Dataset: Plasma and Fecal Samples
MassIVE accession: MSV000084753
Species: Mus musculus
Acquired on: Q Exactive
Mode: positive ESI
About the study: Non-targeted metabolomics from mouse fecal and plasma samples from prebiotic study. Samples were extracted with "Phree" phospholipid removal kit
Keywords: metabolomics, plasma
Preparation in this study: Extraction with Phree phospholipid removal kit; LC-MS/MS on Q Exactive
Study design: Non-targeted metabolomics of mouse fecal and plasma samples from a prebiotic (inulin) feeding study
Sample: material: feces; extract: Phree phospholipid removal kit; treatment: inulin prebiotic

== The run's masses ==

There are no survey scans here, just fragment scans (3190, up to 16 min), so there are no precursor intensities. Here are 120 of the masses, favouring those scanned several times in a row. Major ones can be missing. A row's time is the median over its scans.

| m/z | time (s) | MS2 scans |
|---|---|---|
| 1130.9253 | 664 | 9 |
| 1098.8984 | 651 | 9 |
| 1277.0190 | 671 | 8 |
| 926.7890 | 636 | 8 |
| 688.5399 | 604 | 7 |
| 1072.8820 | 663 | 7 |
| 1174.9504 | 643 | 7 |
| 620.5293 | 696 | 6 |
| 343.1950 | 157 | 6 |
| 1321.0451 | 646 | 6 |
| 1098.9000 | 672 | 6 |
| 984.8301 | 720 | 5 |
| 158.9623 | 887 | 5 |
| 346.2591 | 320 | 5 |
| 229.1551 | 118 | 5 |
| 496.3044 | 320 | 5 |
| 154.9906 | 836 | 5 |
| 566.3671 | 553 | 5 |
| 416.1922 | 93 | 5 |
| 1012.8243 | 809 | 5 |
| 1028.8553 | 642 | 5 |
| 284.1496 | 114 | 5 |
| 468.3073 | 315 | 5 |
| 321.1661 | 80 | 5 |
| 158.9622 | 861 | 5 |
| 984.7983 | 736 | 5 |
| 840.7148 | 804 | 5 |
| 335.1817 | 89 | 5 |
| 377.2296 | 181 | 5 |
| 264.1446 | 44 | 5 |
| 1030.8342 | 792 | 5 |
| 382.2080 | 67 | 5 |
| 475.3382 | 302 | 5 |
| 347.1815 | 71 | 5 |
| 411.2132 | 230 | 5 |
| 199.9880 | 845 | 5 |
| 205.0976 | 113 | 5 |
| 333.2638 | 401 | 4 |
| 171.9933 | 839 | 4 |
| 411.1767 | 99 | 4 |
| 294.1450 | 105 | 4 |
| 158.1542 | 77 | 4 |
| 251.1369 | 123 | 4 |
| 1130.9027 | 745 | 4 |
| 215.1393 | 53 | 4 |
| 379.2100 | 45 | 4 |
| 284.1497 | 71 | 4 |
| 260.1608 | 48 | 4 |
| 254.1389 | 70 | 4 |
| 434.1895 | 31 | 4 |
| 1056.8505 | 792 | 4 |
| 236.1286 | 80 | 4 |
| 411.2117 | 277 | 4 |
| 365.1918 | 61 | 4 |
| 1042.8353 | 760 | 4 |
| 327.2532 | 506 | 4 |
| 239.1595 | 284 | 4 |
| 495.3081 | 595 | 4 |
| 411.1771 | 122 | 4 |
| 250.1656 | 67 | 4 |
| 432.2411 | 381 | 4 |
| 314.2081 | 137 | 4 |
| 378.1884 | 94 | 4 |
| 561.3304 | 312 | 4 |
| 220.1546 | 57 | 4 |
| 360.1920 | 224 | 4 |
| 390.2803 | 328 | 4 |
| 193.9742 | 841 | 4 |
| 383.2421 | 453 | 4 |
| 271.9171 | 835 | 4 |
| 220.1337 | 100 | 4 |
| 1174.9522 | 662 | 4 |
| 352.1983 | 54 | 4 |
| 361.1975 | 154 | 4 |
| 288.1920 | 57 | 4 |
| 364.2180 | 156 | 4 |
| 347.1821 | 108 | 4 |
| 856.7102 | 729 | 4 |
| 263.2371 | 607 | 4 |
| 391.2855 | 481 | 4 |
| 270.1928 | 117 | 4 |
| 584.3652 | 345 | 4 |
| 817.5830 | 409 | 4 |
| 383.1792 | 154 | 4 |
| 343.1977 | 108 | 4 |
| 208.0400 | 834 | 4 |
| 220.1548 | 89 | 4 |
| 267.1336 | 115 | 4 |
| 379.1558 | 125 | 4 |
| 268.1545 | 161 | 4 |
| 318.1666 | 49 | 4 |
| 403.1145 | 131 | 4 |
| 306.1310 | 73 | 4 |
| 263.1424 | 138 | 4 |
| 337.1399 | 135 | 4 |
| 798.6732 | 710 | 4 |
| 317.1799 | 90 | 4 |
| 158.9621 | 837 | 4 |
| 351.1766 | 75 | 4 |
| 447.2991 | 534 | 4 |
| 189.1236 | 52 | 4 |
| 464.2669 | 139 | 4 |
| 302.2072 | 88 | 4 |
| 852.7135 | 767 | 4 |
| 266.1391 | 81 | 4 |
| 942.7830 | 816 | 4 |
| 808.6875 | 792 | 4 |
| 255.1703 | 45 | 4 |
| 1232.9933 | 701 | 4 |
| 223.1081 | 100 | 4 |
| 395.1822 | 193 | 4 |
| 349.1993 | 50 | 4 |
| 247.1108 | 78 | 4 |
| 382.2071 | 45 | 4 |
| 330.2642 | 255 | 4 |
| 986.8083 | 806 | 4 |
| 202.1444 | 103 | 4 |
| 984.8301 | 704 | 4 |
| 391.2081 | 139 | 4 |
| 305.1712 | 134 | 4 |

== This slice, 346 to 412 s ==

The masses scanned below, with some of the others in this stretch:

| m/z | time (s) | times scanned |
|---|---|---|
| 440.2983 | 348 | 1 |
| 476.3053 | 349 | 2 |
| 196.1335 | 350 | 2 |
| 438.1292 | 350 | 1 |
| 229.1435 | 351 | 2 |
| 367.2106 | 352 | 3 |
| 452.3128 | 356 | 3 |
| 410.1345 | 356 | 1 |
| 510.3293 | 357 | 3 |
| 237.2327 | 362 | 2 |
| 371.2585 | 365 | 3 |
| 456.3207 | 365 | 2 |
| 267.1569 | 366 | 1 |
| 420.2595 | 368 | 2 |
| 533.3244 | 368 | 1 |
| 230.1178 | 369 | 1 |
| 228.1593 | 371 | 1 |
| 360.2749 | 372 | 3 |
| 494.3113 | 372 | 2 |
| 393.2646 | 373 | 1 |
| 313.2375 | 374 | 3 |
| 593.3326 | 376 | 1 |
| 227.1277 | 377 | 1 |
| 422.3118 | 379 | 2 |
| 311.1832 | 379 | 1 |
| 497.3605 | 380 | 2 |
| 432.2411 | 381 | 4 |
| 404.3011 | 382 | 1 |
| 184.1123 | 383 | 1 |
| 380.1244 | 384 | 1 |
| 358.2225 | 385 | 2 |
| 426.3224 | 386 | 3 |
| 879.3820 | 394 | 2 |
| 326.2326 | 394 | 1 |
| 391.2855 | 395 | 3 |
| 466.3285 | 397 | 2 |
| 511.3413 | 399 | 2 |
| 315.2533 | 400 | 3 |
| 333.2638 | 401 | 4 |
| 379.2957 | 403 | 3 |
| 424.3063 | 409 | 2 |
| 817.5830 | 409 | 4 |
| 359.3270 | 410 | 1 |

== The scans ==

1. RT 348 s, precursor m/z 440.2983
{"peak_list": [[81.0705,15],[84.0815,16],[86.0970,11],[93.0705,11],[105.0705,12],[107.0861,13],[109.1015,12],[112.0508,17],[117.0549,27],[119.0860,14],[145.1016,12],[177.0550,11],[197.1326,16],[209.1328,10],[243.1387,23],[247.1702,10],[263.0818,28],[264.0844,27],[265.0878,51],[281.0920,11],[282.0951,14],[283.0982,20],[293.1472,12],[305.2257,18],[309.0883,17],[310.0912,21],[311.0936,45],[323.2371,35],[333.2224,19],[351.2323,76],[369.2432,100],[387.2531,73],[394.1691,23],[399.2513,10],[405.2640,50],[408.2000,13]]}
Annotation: Ion formula probably C24H42NO6+. A better scan would help confirm this.
Peak formulas, by exact mass:
- 81.0705: C6H9+
- 93.0705: C7H9+
- 105.0705: C8H9+
- 107.0861: C8H11+
- 109.1015: C8H13+
- 117.0549: C5H9O3+
- 119.0860: C9H11+
- 145.1016: C11H13+
- 177.0550: C10H9O3+
- 197.1326: C15H17+
- 209.1328: C16H17+
- 247.1702: C16H23O2+
- 305.2257: C23H29+
- 323.2371: C23H31O+
- 351.2323: C24H31O2+
- 369.2432: C24H33O3+
- 387.2531: C24H35O4+ loss of 2 H2O + NH3
- 405.2640: C24H37O5+ loss of H2O + NH3

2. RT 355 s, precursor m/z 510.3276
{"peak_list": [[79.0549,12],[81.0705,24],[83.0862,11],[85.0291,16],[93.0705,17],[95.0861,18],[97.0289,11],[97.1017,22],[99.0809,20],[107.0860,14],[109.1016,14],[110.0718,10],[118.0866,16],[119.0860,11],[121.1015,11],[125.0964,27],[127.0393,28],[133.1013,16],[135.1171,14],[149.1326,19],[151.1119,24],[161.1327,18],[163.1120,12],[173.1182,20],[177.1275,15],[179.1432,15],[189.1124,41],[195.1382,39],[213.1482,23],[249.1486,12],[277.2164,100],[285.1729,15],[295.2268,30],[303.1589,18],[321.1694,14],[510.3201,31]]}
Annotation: C24H48NO10+; most likely C24H44O10 as [M+NH4]+. No structure assigned.
Peak formulas, by exact mass:
- 79.0549: C6H7+
- 81.0705: C6H9+
- 83.0862: C6H11+
- 85.0291: C4H5O2+
- 93.0705: C7H9+
- 95.0861: C7H11+
- 97.0289: C5H5O2+
- 97.1017: C7H13+
- 99.0809: C6H11O+
- 107.0860: C8H11+
- 109.1016: C8H13+
- 119.0860: C9H11+
- 121.1015: C9H13+
- 125.0964: C8H13O+
- 127.0393: C6H7O3+
- 133.1013: C10H13+
- 135.1171: C10H15+
- 149.1326: C11H17+
- 151.1119: C10H15O+
- 161.1327: C12H17+
- 163.1120: C11H15O+
- 173.1182: C9H17O3+
- 177.1275: C12H17O+
- 179.1432: C12H19O+
- 189.1124: C9H17O4+
- 195.1382: C12H19O2+
- 213.1482: C12H21O3+
- 249.1486: C15H21O3+
- 277.2164: C18H29O2+

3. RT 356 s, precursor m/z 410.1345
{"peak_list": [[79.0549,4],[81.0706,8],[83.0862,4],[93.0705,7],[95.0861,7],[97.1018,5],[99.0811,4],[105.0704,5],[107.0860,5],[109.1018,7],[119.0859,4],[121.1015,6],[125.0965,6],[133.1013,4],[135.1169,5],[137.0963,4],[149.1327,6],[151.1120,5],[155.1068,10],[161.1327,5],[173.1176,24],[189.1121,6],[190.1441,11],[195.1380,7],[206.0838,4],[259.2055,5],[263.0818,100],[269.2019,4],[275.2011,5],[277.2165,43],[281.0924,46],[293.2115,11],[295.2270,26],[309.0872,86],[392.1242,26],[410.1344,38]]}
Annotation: C21H20N3O6+; most likely C21H19N3O6 as [M+H]+. No structure assigned.
Peak formulas, by exact mass:
- 81.0706: C6H9+
- 93.0705: C7H9+
- 95.0861: C7H11+
- 97.1018: C7H13+
- 99.0811: C6H11O+
- 105.0704: C8H9+
- 107.0860: C8H11+
- 109.1018: C8H13+
- 119.0859: C9H11+
- 121.1015: C9H13+
- 125.0965: C8H13O+
- 263.0818: C16H11N2O2+
- 281.0924: C16H13N2O3+
- 309.0872: C17H13N2O4+
- 392.1242: C21H18N3O5+ loss of H2O
- 410.1344: C21H20N3O6+ precursor
Ranked candidates for C21H19N3O6 [M+H]+:
- CC(O)C(NC(=O)c1cc2c([nH]c3ccccc32)c(-c2ccc(CO)o2)n1)C(=O)O (in silico), p=15%
- none of these, p=85%

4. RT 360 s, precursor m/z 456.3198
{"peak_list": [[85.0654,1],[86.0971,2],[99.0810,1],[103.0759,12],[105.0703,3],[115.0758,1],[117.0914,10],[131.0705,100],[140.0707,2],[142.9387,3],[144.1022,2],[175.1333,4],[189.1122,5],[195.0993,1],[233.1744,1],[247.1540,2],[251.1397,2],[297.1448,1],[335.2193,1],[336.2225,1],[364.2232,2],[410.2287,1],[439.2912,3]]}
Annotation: C21H46NO9+; most likely C21H42O9 as [M+NH4]+. No structure assigned.
Peak formulas, by exact mass:
- 103.0759: C5H11O2+
- 117.0914: C6H13O2+
- 131.0705: C6H11O3+
- 175.1333: C9H19O3+
- 189.1122: C9H17O4+
Ranked candidates for C21H42O9 [M+NH4]+:
- CC(O)COC(C)COC(C)COC(C)COC(C)COC(C)COC(C)C(=O)O (in silico), p=19%
- CC(O)COC(C)COC(C)COC(C)COC(C)COC(C)COCCC(=O)O, p=4%
- none of these, p=77%

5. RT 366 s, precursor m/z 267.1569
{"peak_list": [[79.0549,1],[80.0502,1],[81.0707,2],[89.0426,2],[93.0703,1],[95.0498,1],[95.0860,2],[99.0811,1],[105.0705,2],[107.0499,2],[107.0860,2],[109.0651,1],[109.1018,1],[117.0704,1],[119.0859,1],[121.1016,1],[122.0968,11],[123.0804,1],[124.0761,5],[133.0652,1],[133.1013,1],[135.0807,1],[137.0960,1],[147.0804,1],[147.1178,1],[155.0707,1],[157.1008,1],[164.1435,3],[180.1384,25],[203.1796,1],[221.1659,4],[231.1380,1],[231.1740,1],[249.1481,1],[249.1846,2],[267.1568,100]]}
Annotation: Ion formula probably C13H24NaO4+. The call may need more than this one scan.

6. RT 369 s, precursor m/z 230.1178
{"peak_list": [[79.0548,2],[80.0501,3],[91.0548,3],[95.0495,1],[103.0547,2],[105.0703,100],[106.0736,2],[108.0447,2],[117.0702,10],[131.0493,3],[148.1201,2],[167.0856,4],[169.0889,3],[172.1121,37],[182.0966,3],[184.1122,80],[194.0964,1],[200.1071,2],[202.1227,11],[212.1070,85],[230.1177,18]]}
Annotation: C14H16NO2+; most likely C14H15NO2 as [M+H]+. No structure assigned.
Peak formulas, by exact mass:
- 105.0703: C8H9+
- 117.0702: C9H9+
- 172.1121: C12H14N+ loss of C2H2O2
- 184.1122: C13H14N+ loss of CH2O2
- 202.1227: C13H16NO+ loss of CO
- 212.1070: C14H14NO+ loss of H2O
- 230.1177: C14H16NO2+ precursor

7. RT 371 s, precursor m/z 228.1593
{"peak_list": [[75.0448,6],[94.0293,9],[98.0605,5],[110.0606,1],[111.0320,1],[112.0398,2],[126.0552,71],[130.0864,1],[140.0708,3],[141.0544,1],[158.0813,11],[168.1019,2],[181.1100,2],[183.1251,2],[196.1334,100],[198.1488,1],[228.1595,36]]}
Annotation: Composition C12H22NO3+; not identified further.
Peak formulas, by exact mass:
- 75.0448: C3H7O2+
- 94.0293: C5H4NO+
- 98.0605: C5H8NO+
- 126.0552: C6H8NO2+
- 158.0813: C7H12NO3+ loss of C5H10
- 196.1334: C11H18NO2+ loss of CH4O
- 228.1595: C12H22NO3+ precursor

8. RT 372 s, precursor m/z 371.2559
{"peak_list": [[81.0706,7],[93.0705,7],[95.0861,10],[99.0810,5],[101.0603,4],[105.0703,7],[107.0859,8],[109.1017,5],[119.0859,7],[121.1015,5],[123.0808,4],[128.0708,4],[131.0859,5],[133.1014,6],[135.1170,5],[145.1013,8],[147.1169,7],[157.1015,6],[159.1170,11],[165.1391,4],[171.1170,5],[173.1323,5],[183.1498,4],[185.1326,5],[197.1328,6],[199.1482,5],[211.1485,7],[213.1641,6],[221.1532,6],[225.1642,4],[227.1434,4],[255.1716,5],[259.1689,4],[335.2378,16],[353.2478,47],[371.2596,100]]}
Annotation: C24H35O3+; most likely C24H38O5 as [M+H-2H2O]+. No structure assigned. Class: Steroids and steroid derivatives.
Peak formulas, by exact mass:
- 81.0706: C6H9+
- 93.0705: C7H9+
- 95.0861: C7H11+
- 99.0810: C6H11O+
- 101.0603: C5H9O2+
- 105.0703: C8H9+
- 107.0859: C8H11+
- 109.1017: C8H13+
- 119.0859: C9H11+
- 121.1015: C9H13+
- 123.0808: C8H11O+
- 131.0859: C10H11+
- 133.1014: C10H13+
- 135.1170: C10H15+
- 145.1013: C11H13+
- 147.1169: C11H15+
- 157.1015: C12H13+
- 159.1170: C12H15+
- 171.1170: C13H15+
- 173.1323: C13H17+
- 185.1326: C14H17+
- 197.1328: C15H17+
- 199.1482: C15H19+
- 211.1485: C16H19+
- 213.1641: C16H21+
- 221.1532: C14H21O2+
- 225.1642: C17H21+
- 227.1434: C16H19O+
- 259.1689: C17H23O2+
- 335.2378: C24H31O+ loss of 2 H2O
- 353.2478: C24H33O2+ loss of H2O
- 371.2596: C24H35O3+ precursor
Ranked candidates for C24H38O5 [M+H-2H2O]+:
- CC(CCC(=O)O)C1CCC2C3C(=CC(O)C12C)C1(C)CCC(O)CC1CC3O, p=12%
- CC(CCC(=O)O)C1CCC2C3C(=O)C(O)C4CC(O)CCC4(C)C3CCC12C, p=10%
- CC(CCC(=O)O)C1CCC2C3C(O)C=C4CC(O)CCC4(C)C3C(O)CC12C, p=3%
- none of these, p=75%

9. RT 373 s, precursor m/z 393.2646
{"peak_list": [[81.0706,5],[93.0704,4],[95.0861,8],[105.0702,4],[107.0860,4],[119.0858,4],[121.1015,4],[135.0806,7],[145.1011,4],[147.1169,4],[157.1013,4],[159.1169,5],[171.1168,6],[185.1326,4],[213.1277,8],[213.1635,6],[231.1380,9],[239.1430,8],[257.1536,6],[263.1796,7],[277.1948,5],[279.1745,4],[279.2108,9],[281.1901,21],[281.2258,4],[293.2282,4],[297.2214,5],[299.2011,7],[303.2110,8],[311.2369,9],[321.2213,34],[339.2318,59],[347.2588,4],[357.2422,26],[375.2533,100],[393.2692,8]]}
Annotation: C23H37O5+; most likely C23H36O5 as [M+H]+. No structure assigned.
Peak formulas, by exact mass:
- 81.0706: C6H9+
- 93.0704: C7H9+
- 95.0861: C7H11+
- 107.0860: C8H11+
- 119.0858: C9H11+
- 135.0806: C9H11O+
- 145.1011: C11H13+
- 157.1013: C12H13+
- 159.1169: C12H15+
- 171.1168: C13H15+
- 185.1326: C14H17+
- 213.1277: C15H17O+
- 213.1635: C16H21+
- 231.1380: C15H19O2+
- 263.1796: C20H23+
- 277.1948: C21H25+
- 279.1745: C20H23O+
- 279.2108: C21H27+
- 281.1901: C20H25O+
- 281.2258: C21H29+
- 297.2214: C21H29O+
- 299.2011: C20H27O2+
- 303.2110: C23H27+
- 311.2369: C22H31O+
- 321.2213: C23H29O+
- 339.2318: C23H31O2+ loss of 3 H2O
- 357.2422: C23H33O3+ loss of 2 H2O
- 375.2533: C23H35O4+ loss of H2O
Ranked candidates for C23H36O5 [M+H]+:
- CC(CC(=O)O)C1CCC2C3C(=O)CC4CC(O)CCC4(C)C3CC(O)C12C, p=17%
- 20,22-dihydrodigoxigenin, CC12CCC(O)CC1CCC1C2CC(O)C2(C)C(C3COC(=O)C3)CCC12O, p=12%
- none of these, p=71%

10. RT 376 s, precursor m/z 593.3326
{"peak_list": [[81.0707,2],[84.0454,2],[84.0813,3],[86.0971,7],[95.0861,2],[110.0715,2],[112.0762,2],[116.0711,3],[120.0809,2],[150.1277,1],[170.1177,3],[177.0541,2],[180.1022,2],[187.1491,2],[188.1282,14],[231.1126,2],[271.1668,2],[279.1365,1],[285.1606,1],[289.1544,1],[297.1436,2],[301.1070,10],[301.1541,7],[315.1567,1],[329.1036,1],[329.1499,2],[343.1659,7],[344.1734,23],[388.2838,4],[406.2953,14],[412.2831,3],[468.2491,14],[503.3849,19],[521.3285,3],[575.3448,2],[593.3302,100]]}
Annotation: By mass alone: 150.1277 C10H16N+, 120.0809 C8H10N+, 116.0711 C5H10NO2+, 112.0762 C6H10NO+, 110.0715 C5H8N3+, 95.0861 C7H11+, 86.0971 C5H12N+, 84.0813 C5H10N+, 81.0707 C6H9+. Commonly read as 86.0971 (leucine or isoleucine immonium), though other structures fit.

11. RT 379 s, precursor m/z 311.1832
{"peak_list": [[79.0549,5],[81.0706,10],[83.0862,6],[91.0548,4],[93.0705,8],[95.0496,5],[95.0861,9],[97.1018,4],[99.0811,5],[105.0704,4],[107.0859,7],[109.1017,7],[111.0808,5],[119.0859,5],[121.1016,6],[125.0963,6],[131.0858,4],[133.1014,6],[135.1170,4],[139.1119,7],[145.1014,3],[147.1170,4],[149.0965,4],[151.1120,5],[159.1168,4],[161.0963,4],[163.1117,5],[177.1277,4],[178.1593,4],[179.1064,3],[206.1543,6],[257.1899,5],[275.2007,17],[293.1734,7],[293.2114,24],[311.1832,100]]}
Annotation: Ion formula probably C15H28NaO5+. Another ion of the same compound would help confirm this.
Peak formulas, by exact mass:
- 79.0549: C6H7+
- 81.0706: C6H9+
- 83.0862: C6H11+
- 91.0548: C7H7+
- 93.0705: C7H9+
- 95.0496: C6H7O+
- 95.0861: C7H11+
- 97.1018: C7H13+
- 99.0811: C6H11O+
- 105.0704: C8H9+
- 107.0859: C8H11+
- 109.1017: C8H13+
- 111.0808: C7H11O+
- 119.0859: C9H11+
- 121.1016: C9H13+
- 125.0963: C8H13O+
- 131.0858: C10H11+
- 133.1014: C10H13+
- 135.1170: C10H15+
- 139.1119: C9H15O+
- 145.1014: C11H13+
- 147.1170: C11H15+
- 149.0965: C10H13O+
- 151.1120: C10H15O+
- 159.1168: C12H15+
- 161.0963: C11H13O+
- 163.1117: C11H15O+
- 177.1277: C12H17O+
- 293.1734: C15H26NaO4+ loss of H2O
- 311.1832: C15H28NaO5+ precursor

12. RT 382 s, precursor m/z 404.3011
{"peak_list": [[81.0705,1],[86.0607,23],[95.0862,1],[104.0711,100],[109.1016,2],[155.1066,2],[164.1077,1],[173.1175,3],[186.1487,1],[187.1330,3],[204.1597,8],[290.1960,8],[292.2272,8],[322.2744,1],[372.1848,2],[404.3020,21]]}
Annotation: Composition C21H42NO6+; not identified further. Another ion of the same compound would help confirm this.
Peak formulas, by exact mass:
- 86.0607: C4H8NO+
- 104.0711: C4H10NO2+
- 204.1597: C10H22NO3+
- 290.1960: C14H28NO5+
- 292.2272: C18H30NO2+
- 404.3020: C21H42NO6+ precursor

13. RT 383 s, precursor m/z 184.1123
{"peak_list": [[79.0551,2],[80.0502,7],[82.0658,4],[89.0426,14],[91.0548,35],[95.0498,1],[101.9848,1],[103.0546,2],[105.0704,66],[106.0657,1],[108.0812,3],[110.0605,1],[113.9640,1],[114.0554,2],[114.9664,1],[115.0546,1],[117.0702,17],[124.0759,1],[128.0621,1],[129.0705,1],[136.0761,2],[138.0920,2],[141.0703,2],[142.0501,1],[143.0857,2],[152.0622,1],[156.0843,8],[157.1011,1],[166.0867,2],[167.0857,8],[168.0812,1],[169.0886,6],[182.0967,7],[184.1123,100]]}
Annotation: Composition C13H14N+; not identified further.
Peak formulas, by exact mass:
- 80.0502: C5H6N+
- 82.0658: C5H8N+
- 91.0548: C7H7+ loss of C6H7N
- 105.0704: C8H9+ loss of C5H5N
- 108.0812: C7H10N+ loss of C6H4
- 117.0702: C9H9+ loss of C4H5N
- 167.0857: C13H11+ loss of NH3
- 184.1123: C13H14N+ precursor

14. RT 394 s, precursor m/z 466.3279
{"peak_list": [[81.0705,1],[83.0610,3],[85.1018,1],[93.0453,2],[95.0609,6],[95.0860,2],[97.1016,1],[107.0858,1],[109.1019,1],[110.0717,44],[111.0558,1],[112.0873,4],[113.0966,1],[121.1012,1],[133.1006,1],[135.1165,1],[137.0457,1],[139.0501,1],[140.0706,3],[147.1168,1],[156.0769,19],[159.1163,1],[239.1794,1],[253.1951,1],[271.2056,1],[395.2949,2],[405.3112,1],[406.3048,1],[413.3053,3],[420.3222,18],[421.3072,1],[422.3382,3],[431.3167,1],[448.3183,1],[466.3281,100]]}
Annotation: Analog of FA 18:1 amide of histidine; mass difference +46.0055, +CH2O2. That gives C25H43N3O5 ([M+H]+). Treat the relationship as a lead only.
Peak formulas, by exact mass:
- 81.0705: C6H9+
- 83.0610: C4H7N2+
- 93.0453: C5H5N2+
- 95.0609: C5H7N2+
- 95.0860: C7H11+
- 110.0717: C5H8N3+
- 139.0501: C6H7N2O2+
- 156.0769: C6H10N3O2+
- 420.3222: C24H42N3O3+ loss of CH2O2
- 448.3183: C25H42N3O4+ loss of H2O
- 466.3281: C25H44N3O5+ precursor

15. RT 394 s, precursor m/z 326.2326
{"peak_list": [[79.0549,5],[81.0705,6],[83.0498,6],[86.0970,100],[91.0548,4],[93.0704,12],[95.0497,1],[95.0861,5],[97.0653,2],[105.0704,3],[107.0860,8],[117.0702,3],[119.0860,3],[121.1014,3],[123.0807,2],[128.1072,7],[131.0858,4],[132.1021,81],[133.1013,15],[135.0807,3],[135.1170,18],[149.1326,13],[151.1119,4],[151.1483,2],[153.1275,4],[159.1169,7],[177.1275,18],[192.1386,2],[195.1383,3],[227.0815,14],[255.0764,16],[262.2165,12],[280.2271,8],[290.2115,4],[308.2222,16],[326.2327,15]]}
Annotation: Composition C18H32NO4+; not identified further. Class: Carboxylic acids and derivatives.
Peak formulas, by exact mass:
- 79.0549: C6H7+
- 81.0705: C6H9+
- 83.0498: C5H7O+
- 86.0970: C5H12N+
- 91.0548: C7H7+
- 93.0704: C7H9+
- 95.0861: C7H11+
- 107.0860: C8H11+
- 128.1072: C7H14NO+
- 132.1021: C6H14NO2+
- 133.1013: C10H13+
- 135.1170: C10H15+
- 149.1326: C11H17+
- 153.1275: C10H17O+
- 159.1169: C12H15+
- 177.1275: C12H17O+
- 262.2165: C17H28NO+ loss of CH2O2 + H2O
- 280.2271: C17H30NO2+ loss of CH2O2
- 308.2222: C18H30NO3+ loss of H2O
- 326.2327: C18H32NO4+ precursor
Ranked candidates for C18H31NO4 [M+H]+:
- N-<9,10-dihydrojasmonoyl>-(S)-isoleucine, CCCCCC1C(=O)CCC1CC(=O)NC(C(=O)O)C(C)CC, p=21%
- none of these, p=79%

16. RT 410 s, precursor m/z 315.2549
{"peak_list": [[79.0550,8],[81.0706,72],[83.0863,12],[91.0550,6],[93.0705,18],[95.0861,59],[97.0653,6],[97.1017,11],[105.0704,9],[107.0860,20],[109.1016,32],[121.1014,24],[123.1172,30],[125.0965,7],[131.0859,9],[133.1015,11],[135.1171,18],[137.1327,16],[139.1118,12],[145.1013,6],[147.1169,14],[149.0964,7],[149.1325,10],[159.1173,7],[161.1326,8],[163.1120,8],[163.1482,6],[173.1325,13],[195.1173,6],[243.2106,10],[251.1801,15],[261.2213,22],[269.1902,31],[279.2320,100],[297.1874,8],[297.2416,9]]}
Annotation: C18H35O4+; most likely C18H34O4 as [M+H]+. No structure assigned.
Peak formulas, by exact mass:
- 79.0550: C6H7+
- 81.0706: C6H9+
- 83.0863: C6H11+
- 91.0550: C7H7+
- 93.0705: C7H9+
- 95.0861: C7H11+
- 97.0653: C6H9O+
- 97.1017: C7H13+
- 105.0704: C8H9+
- 107.0860: C8H11+
- 109.1016: C8H13+
- 121.1014: C9H13+
- 123.1172: C9H15+
- 125.0965: C8H13O+
- 131.0859: C10H11+
- 133.1015: C10H13+
- 135.1171: C10H15+
- 137.1327: C10H17+
- 139.1118: C9H15O+
- 145.1013: C11H13+
- 147.1169: C11H15+
- 149.0964: C10H13O+
- 149.1325: C11H17+
- 159.1173: C12H15+
- 161.1326: C12H17+
- 163.1120: C11H15O+
- 163.1482: C12H19+
- 173.1325: C13H17+
- 243.2106: C18H27+
- 261.2213: C18H29O+ loss of 3 H2O
- 279.2320: C18H31O2+ loss of 2 H2O
- 297.2416: C18H33O3+ loss of H2O
Ranked candidates for C18H34O4 [M+H]+:
- 18-hydroxy-(9,10)-epoxy-octadecanoate, O=C(O)CCCCCCCC1OC1CCCCCCCCO, p=10%
- none of these, p=90%

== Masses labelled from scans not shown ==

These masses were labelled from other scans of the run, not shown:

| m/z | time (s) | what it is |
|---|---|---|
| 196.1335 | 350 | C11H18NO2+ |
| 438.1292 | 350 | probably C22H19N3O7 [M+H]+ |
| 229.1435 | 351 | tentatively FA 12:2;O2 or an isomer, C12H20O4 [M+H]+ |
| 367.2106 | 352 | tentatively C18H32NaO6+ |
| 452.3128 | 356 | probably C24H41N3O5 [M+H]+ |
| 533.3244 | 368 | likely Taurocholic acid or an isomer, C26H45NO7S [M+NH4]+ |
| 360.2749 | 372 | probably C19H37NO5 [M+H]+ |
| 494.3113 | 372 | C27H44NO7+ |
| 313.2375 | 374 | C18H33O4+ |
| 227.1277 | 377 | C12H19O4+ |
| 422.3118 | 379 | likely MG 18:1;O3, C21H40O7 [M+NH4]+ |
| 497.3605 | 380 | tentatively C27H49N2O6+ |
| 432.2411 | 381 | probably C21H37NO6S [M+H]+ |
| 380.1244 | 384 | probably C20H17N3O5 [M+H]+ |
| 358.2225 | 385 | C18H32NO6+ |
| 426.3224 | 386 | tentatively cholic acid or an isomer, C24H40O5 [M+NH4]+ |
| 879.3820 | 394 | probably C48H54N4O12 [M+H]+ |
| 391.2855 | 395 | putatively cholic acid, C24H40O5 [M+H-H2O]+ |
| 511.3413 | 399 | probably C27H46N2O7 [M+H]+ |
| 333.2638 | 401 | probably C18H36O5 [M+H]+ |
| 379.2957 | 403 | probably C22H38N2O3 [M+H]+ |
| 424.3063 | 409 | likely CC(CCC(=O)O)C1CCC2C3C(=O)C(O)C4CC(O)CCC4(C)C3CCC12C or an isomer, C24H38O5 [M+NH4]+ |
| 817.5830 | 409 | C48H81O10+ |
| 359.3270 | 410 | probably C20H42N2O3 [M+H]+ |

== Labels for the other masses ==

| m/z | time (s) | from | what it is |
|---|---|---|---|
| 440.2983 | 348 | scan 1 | tentatively C24H42NO6+ |
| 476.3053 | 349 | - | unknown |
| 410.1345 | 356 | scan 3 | probably C21H19N3O6 [M+H]+ |
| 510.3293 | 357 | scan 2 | probably C24H44O10 [M+NH4]+ |
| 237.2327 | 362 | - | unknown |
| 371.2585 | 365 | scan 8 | probably C24H38O5 [M+H-2H2O]+ |
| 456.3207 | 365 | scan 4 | probably C21H42O9 [M+NH4]+ |
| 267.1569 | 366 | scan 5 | tentatively C13H24NaO4+ |
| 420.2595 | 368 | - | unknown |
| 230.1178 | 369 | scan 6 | probably C14H15NO2 [M+H]+ |
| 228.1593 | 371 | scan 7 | C12H22NO3+ |
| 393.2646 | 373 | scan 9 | probably C23H36O5 [M+H]+ |
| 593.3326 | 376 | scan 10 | unknown |
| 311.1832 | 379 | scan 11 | tentatively C15H28NaO5+ |
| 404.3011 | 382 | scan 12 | probably C21H42NO6+ |
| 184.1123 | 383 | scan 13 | C13H14N+ |
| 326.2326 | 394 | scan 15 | C18H32NO4+ |
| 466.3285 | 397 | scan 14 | probably C25H43N3O5 [M+H]+ |
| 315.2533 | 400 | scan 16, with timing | probably [M+H-H2O]+ of the molecule that gives 333.2638 (C18H36O5) |

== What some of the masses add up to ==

- At 401 s, 2 masses probably come from one molecule, C18H36O5: 333.2638 [M+H]+ and 315.2533 [M+H-H2O]+.